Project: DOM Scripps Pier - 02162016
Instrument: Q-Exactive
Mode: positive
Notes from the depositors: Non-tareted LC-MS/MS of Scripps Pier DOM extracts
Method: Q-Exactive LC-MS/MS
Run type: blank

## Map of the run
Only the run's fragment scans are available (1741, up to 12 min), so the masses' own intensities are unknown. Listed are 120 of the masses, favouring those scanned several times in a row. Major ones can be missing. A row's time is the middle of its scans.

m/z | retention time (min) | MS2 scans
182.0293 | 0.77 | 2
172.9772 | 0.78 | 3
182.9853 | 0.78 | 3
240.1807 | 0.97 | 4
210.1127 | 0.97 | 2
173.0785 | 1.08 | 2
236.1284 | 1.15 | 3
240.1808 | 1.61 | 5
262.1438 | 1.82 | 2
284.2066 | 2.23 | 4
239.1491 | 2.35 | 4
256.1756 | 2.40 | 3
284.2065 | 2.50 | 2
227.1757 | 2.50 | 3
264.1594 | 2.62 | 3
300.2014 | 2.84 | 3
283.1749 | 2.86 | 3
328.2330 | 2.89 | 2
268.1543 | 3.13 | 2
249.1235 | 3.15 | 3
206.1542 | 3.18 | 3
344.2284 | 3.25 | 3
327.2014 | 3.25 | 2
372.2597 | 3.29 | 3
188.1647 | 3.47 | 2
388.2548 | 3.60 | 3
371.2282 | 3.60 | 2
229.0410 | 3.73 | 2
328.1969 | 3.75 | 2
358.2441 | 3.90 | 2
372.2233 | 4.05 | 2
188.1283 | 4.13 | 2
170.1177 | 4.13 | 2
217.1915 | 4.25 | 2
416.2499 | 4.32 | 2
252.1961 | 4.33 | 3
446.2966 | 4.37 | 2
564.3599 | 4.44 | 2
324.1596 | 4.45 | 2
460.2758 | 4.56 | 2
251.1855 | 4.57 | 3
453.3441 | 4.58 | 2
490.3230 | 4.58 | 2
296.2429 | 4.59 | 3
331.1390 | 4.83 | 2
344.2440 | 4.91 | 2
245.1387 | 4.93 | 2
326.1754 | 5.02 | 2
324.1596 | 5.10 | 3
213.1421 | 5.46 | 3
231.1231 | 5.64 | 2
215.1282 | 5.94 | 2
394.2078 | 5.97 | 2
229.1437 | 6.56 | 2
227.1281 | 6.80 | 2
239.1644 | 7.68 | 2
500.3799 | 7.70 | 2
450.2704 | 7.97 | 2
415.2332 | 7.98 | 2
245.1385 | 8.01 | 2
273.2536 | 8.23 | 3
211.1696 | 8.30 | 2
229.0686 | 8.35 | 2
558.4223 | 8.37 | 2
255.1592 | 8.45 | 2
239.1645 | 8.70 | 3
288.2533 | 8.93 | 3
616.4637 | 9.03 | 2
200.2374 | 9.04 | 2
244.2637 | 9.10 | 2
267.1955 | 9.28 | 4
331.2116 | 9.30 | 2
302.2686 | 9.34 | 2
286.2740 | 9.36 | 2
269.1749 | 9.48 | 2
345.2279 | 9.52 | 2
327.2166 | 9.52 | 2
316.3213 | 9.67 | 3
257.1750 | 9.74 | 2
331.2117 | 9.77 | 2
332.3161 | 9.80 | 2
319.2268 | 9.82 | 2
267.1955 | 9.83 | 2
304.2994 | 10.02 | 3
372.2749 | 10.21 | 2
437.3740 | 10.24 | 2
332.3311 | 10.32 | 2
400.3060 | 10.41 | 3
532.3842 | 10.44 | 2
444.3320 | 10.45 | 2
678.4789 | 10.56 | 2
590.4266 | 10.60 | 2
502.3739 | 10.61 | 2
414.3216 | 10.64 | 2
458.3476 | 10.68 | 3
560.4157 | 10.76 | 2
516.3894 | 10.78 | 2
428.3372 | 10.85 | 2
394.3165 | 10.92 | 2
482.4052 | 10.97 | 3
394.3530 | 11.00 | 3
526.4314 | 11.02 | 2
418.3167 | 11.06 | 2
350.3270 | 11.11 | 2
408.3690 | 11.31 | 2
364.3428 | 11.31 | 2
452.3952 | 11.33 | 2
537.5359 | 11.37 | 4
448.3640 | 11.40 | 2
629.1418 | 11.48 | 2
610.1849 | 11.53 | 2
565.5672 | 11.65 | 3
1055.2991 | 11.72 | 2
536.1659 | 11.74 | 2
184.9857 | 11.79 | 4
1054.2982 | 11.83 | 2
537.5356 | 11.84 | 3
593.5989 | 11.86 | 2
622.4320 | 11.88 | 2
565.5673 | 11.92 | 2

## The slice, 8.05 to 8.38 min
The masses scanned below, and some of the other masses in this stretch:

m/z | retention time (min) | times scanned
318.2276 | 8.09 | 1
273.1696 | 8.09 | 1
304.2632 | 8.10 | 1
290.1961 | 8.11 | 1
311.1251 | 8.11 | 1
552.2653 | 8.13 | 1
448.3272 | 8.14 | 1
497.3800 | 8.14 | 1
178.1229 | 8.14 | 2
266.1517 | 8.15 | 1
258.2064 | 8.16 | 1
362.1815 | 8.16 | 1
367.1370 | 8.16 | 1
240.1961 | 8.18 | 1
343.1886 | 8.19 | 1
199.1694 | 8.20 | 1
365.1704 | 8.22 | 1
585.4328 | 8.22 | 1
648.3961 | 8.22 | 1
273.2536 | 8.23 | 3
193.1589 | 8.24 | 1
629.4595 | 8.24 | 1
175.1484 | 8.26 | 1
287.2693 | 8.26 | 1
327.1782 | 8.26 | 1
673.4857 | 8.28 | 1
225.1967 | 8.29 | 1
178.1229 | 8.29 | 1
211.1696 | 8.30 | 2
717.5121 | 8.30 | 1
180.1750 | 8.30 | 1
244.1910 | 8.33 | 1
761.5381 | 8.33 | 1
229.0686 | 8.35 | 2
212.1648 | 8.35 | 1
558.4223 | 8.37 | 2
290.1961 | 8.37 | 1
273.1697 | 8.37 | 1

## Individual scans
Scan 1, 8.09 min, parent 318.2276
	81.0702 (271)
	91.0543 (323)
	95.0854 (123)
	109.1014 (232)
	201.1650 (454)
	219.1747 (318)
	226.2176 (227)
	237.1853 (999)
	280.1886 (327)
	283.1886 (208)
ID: The ion is C16H32NO5+. (p = 1.00).
Peaks:
81.0702 C6H9+
91.0543 C7H7+
95.0854 C7H11+
109.1014 C8H13+
201.1650 C15H21+
219.1747 C15H23O+
226.2176 C14H28NO+
237.1853 C15H25O2+

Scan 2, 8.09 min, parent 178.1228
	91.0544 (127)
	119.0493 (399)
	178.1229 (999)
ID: The ion is C11H16NO+. (p = 1.00).
Structure candidates for C11H16NO [M]+, most likely first:
trimethyl(phenacyl)azanium, C[N+](C)(C)CC(=O)c1ccccc1 28%
(2-formylphenyl)methyl-trimethylazanium, C[N+](C)(C)Cc1ccccc1C=O 18%
[(E)-2-(4-hydroxyphenyl)ethenyl]-trimethylazanium, C[N+](C)(C)C=Cc1ccc(O)cc1 13%
trimethyl-(4-methylbenzoyl)azanium, Cc1ccc(C(=O)[N+](C)(C)C)cc1 5%
other 36%
Peaks:
91.0544 C7H7+
119.0493 C8H7O+
178.1229 C11H16NO+ precursor

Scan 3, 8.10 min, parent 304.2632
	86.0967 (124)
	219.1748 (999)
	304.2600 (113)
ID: Likely formula C20H33NO ([M+H]+, ion C20H34NO+). (p = 0.98).
Structure candidates for C20H33NO [M+H]+, most likely first:
2,6-ditert-butyl-4-(piperidin-1-ylmethyl)phenol, CC(C)(C)c1cc(CN2CCCCC2)cc(C(C)(C)C)c1O 39%
2,6-ditert-butyl-4-[(cyclopentylamino)methyl]phenol, CC(C)(C)c1cc(CNC2CCCC2)cc(C(C)(C)C)c1O 4%
other 57%
Peaks:
86.0967 C5H12N+
219.1748 C15H23O+

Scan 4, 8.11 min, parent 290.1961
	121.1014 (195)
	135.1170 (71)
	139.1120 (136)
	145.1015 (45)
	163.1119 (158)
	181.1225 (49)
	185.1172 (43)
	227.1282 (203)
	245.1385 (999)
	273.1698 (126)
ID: The ion is C14H28NO5+. (p = 1.00).
Peaks:
121.1014 C9H13+
135.1170 C10H15+
139.1120 C9H15O+
145.1015 C11H13+
163.1119 C11H15O+
181.1225 C11H17O2+
185.1172 C10H17O3+
227.1282 C12H19O4+
245.1385 C12H21O5+
273.1698 C14H25O5+

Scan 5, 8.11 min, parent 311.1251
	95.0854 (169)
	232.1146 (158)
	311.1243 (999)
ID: Likely formula C14H24O5 ([M+K]+, ion C14H24KO5+). Another ion of the same compound would help confirm this. (p = 0.70).
Peaks:
95.0854 C7H11+
311.1243 C14H24KO5+ precursor

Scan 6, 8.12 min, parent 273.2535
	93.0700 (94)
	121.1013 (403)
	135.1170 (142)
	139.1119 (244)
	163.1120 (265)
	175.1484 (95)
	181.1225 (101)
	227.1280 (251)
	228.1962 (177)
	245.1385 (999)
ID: Precursor loses C2H7N to 228.1962.

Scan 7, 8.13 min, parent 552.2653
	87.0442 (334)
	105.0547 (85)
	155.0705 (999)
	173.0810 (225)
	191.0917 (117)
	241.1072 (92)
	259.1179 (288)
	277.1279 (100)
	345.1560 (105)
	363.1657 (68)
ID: [M+NH4]+ of C24H38O13, probably CC(O)CC(=O)OC(C)CC(=O)OC(C)CC(=O)OC(C)CC(=O)OC(C)CC(=O)OC(C)CC(=O)O. (p = 0.76).
Structure candidates for C24H38O13 [M+NH4]+, most likely first:
CC(O)CC(=O)OC(C)CC(=O)OC(C)CC(=O)OC(C)CC(=O)OC(C)CC(=O)OC(C)CC(=O)O 76%
other 24%
Peaks:
87.0442 C4H7O2+
105.0547 C4H9O3+
155.0705 C8H11O3+
173.0810 C8H13O4+
191.0917 C8H15O5+
241.1072 C12H17O5+
259.1179 C12H19O6+
277.1279 C12H21O7+
345.1560 C16H25O8+
363.1657 C16H27O9+

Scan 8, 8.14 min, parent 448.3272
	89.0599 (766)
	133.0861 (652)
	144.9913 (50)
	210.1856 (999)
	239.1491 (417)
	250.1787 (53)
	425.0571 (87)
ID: Ion formula probably C23H46NO7+. (p = 0.77).
Peaks:
89.0599 C4H9O2+
133.0861 C6H13O3+
210.1856 C13H24NO+
239.1491 C10H23O6+

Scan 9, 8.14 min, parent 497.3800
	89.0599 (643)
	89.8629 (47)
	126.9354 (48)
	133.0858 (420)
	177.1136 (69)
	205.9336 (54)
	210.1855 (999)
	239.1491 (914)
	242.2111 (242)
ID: Formula candidates: C24H53N2O8+, score 0.76. If C24H53N2O8+: fragment formulas: 242.2111 C14H28NO2+, 239.1491 C10H23O6+, 210.1855 C13H24NO+, 133.0858 C6H13O3+, 89.0599 C4H9O2+.

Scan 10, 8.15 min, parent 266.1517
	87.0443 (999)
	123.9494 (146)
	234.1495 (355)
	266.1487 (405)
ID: [M+K]+ of C13H25NO2; a weak lead is 13-aminotridec-8-enoic acid, NCCCCC=CCCCCCCC(=O)O or something close to it. Another ion of the same compound would help confirm this. (p = 0.61).
Peaks:
87.0443 C4H7O2+

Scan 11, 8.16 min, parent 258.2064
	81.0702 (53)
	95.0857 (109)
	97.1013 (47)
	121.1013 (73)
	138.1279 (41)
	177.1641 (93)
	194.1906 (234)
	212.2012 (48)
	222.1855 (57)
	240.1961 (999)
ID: Likely formula C14H27NO3 ([M+H]+, ion C14H28NO3+). (p = 1.00).
Structure candidates for C14H27NO3 [M+H]+, most likely first:
14-amino-14-oxotetradecanoic acid, NC(=O)CCCCCCCCCCCCC(=O)O (in silico) 12%
14-amino-7-oxotetradecanoic acid, NCCCCCCCC(=O)CCCCCC(=O)O 6%
other 82%
Peaks:
81.0702 C6H9+
95.0857 C7H11+
97.1013 C7H13+
121.1013 C9H13+
138.1279 C9H16N+
177.1641 C13H21+
194.1906 C13H24N+
212.2012 C13H26NO+
222.1855 C14H24NO+
240.1961 C14H26NO2+

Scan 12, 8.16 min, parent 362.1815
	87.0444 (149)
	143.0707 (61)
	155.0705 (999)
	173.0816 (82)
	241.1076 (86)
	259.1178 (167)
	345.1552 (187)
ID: Tentatively CC1CC(=O)OC(C)CC(=O)OC(C)CC(=O)OC(C)CC(=O)O1 (C16H24O8, [M+NH4]+). (p = 0.60).
Structure candidates for C16H24O8 [M+NH4]+, most likely first:
CC1CC(=O)OC(C)CC(=O)OC(C)CC(=O)OC(C)CC(=O)O1 60%
other 40%
Peaks:
87.0444 C4H7O2+
143.0707 C7H11O3+
155.0705 C8H11O3+
173.0816 C8H13O4+
241.1076 C12H17O5+
259.1178 C12H19O6+
345.1552 C16H25O8+

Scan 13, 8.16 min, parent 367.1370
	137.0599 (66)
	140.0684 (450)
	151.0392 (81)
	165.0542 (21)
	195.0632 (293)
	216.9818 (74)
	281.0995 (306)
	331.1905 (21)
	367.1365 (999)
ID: Elutes with scan 12, and the two masses fit one molecule, C16H24O8, as [M+NH4]+ there and [M+Na]+ here. The ion is then C16H24NaO8+.
Peaks:
137.0599 C8H9O2+
151.0392 C8H7O3+
165.0542 C9H9O3+
195.0632 C8H12NaO4+
281.0995 C12H18NaO6+
367.1365 C16H24NaO8+ precursor

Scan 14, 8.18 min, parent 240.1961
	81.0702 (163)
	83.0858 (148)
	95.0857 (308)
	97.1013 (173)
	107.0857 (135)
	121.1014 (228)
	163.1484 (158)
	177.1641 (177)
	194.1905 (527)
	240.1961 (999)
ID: Comes out with scan 11, and the two masses fit one molecule, C14H27NO3, as [M+H]+ there and [M+H-H2O]+ here. The ion is then C14H26NO2+.
Peaks:
81.0702 C6H9+
83.0858 C6H11+
95.0857 C7H11+
97.1013 C7H13+
107.0857 C8H11+
121.1014 C9H13+
163.1484 C12H19+
177.1641 C13H21+
194.1905 C13H24N+
240.1961 C14H26NO2+ precursor

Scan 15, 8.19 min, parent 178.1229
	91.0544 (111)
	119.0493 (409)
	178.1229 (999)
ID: The ion is C11H16NO+. (p = 1.00).
Peaks:
91.0544 C7H7+
119.0493 C8H7O+
178.1229 C11H16NO+ precursor

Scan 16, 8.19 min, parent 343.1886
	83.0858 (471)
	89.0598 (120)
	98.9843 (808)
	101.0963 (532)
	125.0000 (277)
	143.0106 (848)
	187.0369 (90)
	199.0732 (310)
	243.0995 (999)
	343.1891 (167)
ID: Tentatively bis(2-butoxyethyl) 2-hydroxyethyl phosphate, CCCCOCCOP(=O)(OCCO)OCCOCCCC (C14H31O7P, [M+H]+). (p = 0.63).
Structure candidates for C14H31O7P [M+H]+, most likely first:
bis(2-butoxyethyl) 2-hydroxyethyl phosphate, CCCCOCCOP(=O)(OCCO)OCCOCCCC 63%
CCCCOCCOCCOP(=O)(O)OCCOCCCC (in silico) 5%
other 32%
Peaks:
83.0858 C6H11+
89.0598 C4H9O2+
98.9843 H4O4P+
101.0963 C6H13O+
125.0000 C2H6O4P+
143.0106 C2H8O5P+
187.0369 C4H12O6P+
199.0732 C6H16O5P+
243.0995 C8H20O6P+
343.1891 C14H32O7P+ precursor

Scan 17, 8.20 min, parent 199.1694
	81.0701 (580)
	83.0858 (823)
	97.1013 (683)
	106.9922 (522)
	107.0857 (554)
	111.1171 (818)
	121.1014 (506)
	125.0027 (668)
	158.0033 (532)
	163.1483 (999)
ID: [M+H]+ of C12H22O2; probably 5-Dodecanolide, CCCCCCCC1CCCC(=O)O1 or a near isomer. (p = 0.80).
Structure candidates for C12H22O2 [M+H]+, most likely first:
5-Dodecanolide, CCCCCCCC1CCCC(=O)O1 45%
5-heptyl-3-methyloxolan-2-one, CCCCCCCC1CC(C)C(=O)O1 21%
gamma-Dodecalactone, CCCCCCCCC1CCC(=O)O1 7%
7-Hexyloxepan-2-one, CCCCCCC1CCCCC(=O)O1 7%
other 20%
Peaks:
81.0701 C6H9+
83.0858 C6H11+
97.1013 C7H13+
107.0857 C8H11+
111.1171 C8H15+
121.1014 C9H13+
163.1483 C12H19+

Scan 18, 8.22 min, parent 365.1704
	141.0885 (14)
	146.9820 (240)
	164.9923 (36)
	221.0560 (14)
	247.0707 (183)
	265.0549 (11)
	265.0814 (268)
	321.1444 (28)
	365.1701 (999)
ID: Appears at about the same time as scan 16, and together they fit one molecule, C14H31O7P, as [M+H]+ there and [M+Na]+ here. [M+Na]+ of C14H31O7P, probably bis(2-butoxyethyl) 2-hydroxyethyl phosphate, CCCCOCCOP(=O)(OCCO)OCCOCCCC. (p = 0.74).
Structure candidates for C14H31O7P [M+Na]+, most likely first:
bis(2-butoxyethyl) 2-hydroxyethyl phosphate, CCCCOCCOP(=O)(OCCO)OCCOCCCC 74%
other 26%
Peaks:
141.0885 C6H14NaO2+
146.9820 C2H5NaO4P+
164.9923 C2H7NaO5P+
221.0560 C6H15NaO5P+
247.0707 C8H17NaO5P+
265.0814 C8H19NaO6P+
321.1444 C12H27NaO6P+
365.1701 C14H31NaO7P+ precursor

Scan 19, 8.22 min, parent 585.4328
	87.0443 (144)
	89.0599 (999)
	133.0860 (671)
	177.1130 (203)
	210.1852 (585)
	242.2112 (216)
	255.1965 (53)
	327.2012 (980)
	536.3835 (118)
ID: Low-mass fragments fit 133.0860 C6H13O3+, 89.0599 C4H9O2+, 87.0443 C4H7O2+. Commonly read as 133.0860 (polyethylene glycol unit), 89.0599 (polyethylene glycol unit), though other structures fit. Formula candidates: C28H61N2O10+, score 0.11.

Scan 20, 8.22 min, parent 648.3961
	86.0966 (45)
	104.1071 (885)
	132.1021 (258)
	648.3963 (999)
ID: Low-mass fragments fit 132.1021 C6H14NO2+, 104.1071 C5H14NO+, 86.0966 C5H12N+. Commonly read as 104.1071 (choline), though other structures fit. Formula candidates: C32H58NO12+, score 0.77.

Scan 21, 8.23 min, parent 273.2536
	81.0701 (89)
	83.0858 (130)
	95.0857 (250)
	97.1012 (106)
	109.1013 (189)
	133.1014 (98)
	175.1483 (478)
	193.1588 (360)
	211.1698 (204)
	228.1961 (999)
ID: Precursor loses C2H7N to 228.1961. Low-mass fragments fit 109.1013 C8H13+, 97.1012 C7H13+, 95.0857 C7H11+, 83.0858 C6H11+, 81.0701 C6H9+. Formula candidates: C15H33N2O2+, score 0.10.

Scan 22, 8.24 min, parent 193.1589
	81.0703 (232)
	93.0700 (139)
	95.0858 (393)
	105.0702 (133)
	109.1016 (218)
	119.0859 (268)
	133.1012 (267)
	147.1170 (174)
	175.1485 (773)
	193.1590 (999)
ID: The ion is C13H21O+. May be an in-source fragment. (p = 1.00).
Peaks:
81.0703 C6H9+
93.0700 C7H9+
95.0858 C7H11+
105.0702 C8H9+
109.1016 C8H13+
119.0859 C9H11+
133.1012 C10H13+
147.1170 C11H15+
175.1485 C13H19+
193.1590 C13H21O+ precursor

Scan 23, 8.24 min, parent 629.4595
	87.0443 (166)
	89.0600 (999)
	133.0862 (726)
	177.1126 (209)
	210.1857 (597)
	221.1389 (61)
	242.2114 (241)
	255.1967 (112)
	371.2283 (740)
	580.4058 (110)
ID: Low-mass fragments fit 133.0862 C6H13O3+, 89.0600 C4H9O2+, 87.0443 C4H7O2+. Commonly read as 133.0862 (polyethylene glycol unit), 89.0600 (polyethylene glycol unit), though other structures fit.

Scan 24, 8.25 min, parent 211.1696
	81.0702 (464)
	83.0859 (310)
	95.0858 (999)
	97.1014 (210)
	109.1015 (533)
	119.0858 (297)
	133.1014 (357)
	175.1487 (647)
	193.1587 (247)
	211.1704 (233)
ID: Level 3: related to the [M+H-H2O]+ ion of 3-hydroxylauric acid, CCCCCCCCCC(O)CC(=O)O, with +C (+12.0000 Da). Ion formula C13H23O2+. The scaffold is a hypothesis.
Peaks:
81.0702 C6H9+
83.0859 C6H11+
95.0858 C7H11+
97.1014 C7H13+
109.1015 C8H13+
133.1014 C10H13+
175.1487 C13H19+
193.1587 C13H21O+
211.1704 C13H23O2+ precursor

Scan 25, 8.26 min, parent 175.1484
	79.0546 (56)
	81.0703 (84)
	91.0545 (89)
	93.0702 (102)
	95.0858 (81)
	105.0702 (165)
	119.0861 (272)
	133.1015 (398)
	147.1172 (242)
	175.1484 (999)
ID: The ion is C13H19+. (p = 1.00).
Peaks:
79.0546 C6H7+
81.0703 C6H9+
91.0545 C7H7+
93.0702 C7H9+
95.0858 C7H11+
105.0702 C8H9+
119.0861 C9H11+
133.1015 C10H13+
147.1172 C11H15+
175.1484 C13H19+ precursor

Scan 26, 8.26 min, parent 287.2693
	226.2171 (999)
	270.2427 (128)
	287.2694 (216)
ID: Likely formula C16H34N2O2 ([M+H]+, ion C16H35N2O2+). (p = 0.99).
Structure candidates for C16H34N2O2 [M+H]+, most likely first:
N-[2-(2-hydroxyethylamino)ethyl]dodecanamide, CCCCCCCCCCCC(=O)NCCNCCO 23%
other 77%
Peaks:
226.2171 C14H28NO+
270.2427 C16H32NO2+
287.2694 C16H35N2O2+ precursor

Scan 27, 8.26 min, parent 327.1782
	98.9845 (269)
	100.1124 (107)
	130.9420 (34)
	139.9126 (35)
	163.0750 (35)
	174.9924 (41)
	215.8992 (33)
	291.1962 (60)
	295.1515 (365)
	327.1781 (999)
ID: Precursor loses CH4O to 295.1515. Low-mass fragments fit 100.1124 C6H14N+.

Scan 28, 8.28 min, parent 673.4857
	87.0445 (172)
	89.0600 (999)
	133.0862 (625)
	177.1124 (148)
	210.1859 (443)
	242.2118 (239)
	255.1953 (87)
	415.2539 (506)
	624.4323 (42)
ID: Low-mass fragments fit 133.0862 C6H13O3+, 89.0600 C4H9O2+, 87.0445 C4H7O2+. Commonly read as 133.0862 (polyethylene glycol unit), 89.0600 (polyethylene glycol unit), though other structures fit. Formula candidates: C32H69N2O12+, score 0.17.

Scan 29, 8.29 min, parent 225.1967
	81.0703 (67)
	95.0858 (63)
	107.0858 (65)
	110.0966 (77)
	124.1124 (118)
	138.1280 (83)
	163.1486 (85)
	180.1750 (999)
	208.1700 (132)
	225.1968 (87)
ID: Likely formula C13H24N2O ([M+H]+, ion C13H25N2O+). (p = 0.73).
Peaks:
81.0703 C6H9+
95.0858 C7H11+
107.0858 C8H11+
110.0966 C7H12N+
124.1124 C8H14N+
138.1280 C9H16N+
163.1486 C12H19+
180.1750 C12H22N+
208.1700 C13H22NO+
225.1968 C13H25N2O+ precursor

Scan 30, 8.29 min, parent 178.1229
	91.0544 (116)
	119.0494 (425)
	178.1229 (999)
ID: The ion is C11H16NO+. (p = 1.00).
Peaks:
91.0544 C7H7+
119.0494 C8H7O+
178.1229 C11H16NO+ precursor

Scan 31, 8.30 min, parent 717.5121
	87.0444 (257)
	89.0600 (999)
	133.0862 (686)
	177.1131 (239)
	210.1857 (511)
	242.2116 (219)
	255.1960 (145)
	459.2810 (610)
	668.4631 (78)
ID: Low-mass fragments fit 133.0862 C6H13O3+, 89.0600 C4H9O2+, 87.0444 C4H7O2+. Commonly read as 133.0862 (polyethylene glycol unit), 89.0600 (polyethylene glycol unit), though other structures fit.

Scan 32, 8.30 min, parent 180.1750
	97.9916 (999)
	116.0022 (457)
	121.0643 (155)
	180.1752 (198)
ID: The ion is C12H22N+. May be an in-source fragment. Much of the strong signal is not assigned to this ion.

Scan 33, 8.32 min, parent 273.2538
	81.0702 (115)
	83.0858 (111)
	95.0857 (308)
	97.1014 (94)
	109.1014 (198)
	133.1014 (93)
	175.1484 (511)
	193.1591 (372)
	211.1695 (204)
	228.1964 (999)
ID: Precursor loses C2H7N to 228.1964. Low-mass fragments fit 109.1014 C8H13+, 97.1014 C7H13+, 95.0857 C7H11+, 83.0858 C6H11+, 81.0702 C6H9+. Formula candidates: C15H33N2O2+, score 0.11.

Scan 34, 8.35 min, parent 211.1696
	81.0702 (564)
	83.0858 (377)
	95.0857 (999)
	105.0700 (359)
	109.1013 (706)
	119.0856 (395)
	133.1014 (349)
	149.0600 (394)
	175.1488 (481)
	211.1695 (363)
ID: The ion is C13H23O2+. (p = 1.00).
Peaks:
81.0702 C6H9+
83.0858 C6H11+
95.0857 C7H11+
105.0700 C8H9+
109.1013 C8H13+
133.1014 C10H13+
175.1488 C13H19+
211.1695 C13H23O2+ precursor

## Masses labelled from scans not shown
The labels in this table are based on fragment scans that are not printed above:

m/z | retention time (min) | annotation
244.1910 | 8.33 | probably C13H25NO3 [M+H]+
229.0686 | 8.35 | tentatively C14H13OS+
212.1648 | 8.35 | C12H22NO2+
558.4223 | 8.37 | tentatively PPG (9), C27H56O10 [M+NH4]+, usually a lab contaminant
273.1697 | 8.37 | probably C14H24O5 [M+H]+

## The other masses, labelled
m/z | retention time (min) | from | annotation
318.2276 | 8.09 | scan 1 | C16H32NO5+
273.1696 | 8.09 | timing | probably [M+H]+ of the molecule that gives 311.1251 (C14H24O5)
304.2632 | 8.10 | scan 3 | probably C20H33NO [M+H]+
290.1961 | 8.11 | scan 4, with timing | probably [M+NH4]+ of the molecule that gives 311.1251 (C14H24O5)
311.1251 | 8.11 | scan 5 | probably C14H24O5 [M+K]+
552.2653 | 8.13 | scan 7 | likely CC(O)CC(=O)OC(C)CC(=O)OC(C)CC(=O)OC(C)CC(=O)OC(C)CC(=O)OC(C)CC(=O)O, C24H38O13 [M+NH4]+, usually a lab contaminant
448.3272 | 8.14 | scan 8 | tentatively C23H46NO7+
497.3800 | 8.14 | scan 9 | unknown
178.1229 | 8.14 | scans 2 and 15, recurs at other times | C11H16NO+ (perhaps background, or a peak's tail)
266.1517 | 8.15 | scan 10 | tentatively 13-aminotridec-8-enoic acid or an isomer, C13H25NO2 [M+K]+
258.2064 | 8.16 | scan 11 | probably C14H27NO3 [M+H]+
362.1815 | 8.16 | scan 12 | tentatively CC1CC(=O)OC(C)CC(=O)OC(C)CC(=O)OC(C)CC(=O)O1, C16H24O8 [M+NH4]+
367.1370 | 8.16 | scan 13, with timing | probably [M+Na]+ of the molecule that gives 362.1815 (tentatively CC1CC(=O)OC(C)CC(=O)OC(C)CC(=O)OC(C)CC(=O)O1)
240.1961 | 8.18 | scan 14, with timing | probably [M+H-H2O]+ of the molecule that gives 258.2064 (C14H27NO3)
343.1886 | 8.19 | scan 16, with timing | probably [M+H]+ of the molecule that gives 365.1704 (likely bis(2-butoxyethyl) 2-hydroxyethyl phosphate), usually a lab contaminant
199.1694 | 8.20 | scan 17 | likely 5-Dodecanolide or an isomer, C12H22O2 [M+H]+
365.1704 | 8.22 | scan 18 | likely bis(2-butoxyethyl) 2-hydroxyethyl phosphate, C14H31O7P [M+Na]+, usually a lab contaminant
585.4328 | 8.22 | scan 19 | unknown
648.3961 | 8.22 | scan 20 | unknown
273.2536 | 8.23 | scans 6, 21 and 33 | unknown
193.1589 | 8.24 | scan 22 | C13H21O+
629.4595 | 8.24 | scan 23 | unknown
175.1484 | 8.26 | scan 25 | C13H19+
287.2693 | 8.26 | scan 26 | probably C16H34N2O2 [M+H]+
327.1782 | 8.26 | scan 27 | unknown
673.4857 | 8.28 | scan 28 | unknown
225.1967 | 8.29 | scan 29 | probably C13H24N2O [M+H]+
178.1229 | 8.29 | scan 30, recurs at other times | C11H16NO+ (perhaps background, or a peak's tail)
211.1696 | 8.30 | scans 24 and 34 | C13H23O2+
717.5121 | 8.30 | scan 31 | unknown
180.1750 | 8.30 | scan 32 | probably C12H22N+ (the spectrum may be mixed)
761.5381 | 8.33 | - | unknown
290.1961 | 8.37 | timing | probably [M+NH4]+ of the molecule that gives 273.1697 (C14H24O5)

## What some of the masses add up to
- At 8.11 min, 3 masses probably come from one molecule, C14H24O5: 311.1251 [M+K]+, 273.1696 [M+H]+ and 290.1961 [M+NH4]+.
- At 8.16 min, 2 masses probably come from one molecule, C14H27NO3: 258.2064 [M+H]+ and 240.1961 [M+H-H2O]+.
- At 8.16 min, 2 masses probably come from one molecule, tentatively CC1CC(=O)OC(C)CC(=O)OC(C)CC(=O)OC(C)CC(=O)O1 (C16H24O8): 362.1815 [M+NH4]+ and 367.1370 [M+Na]+.
- At 8.22 min, 2 masses probably come from one molecule, likely bis(2-butoxyethyl) 2-hydroxyethyl phosphate (C14H31O7P), usually a lab contaminant: 365.1704 [M+Na]+ and 343.1886 [M+H]+.
- At 8.37 min, 2 masses probably come from one molecule, C14H24O5: 273.1697 [M+H]+ and 290.1961 [M+NH4]+.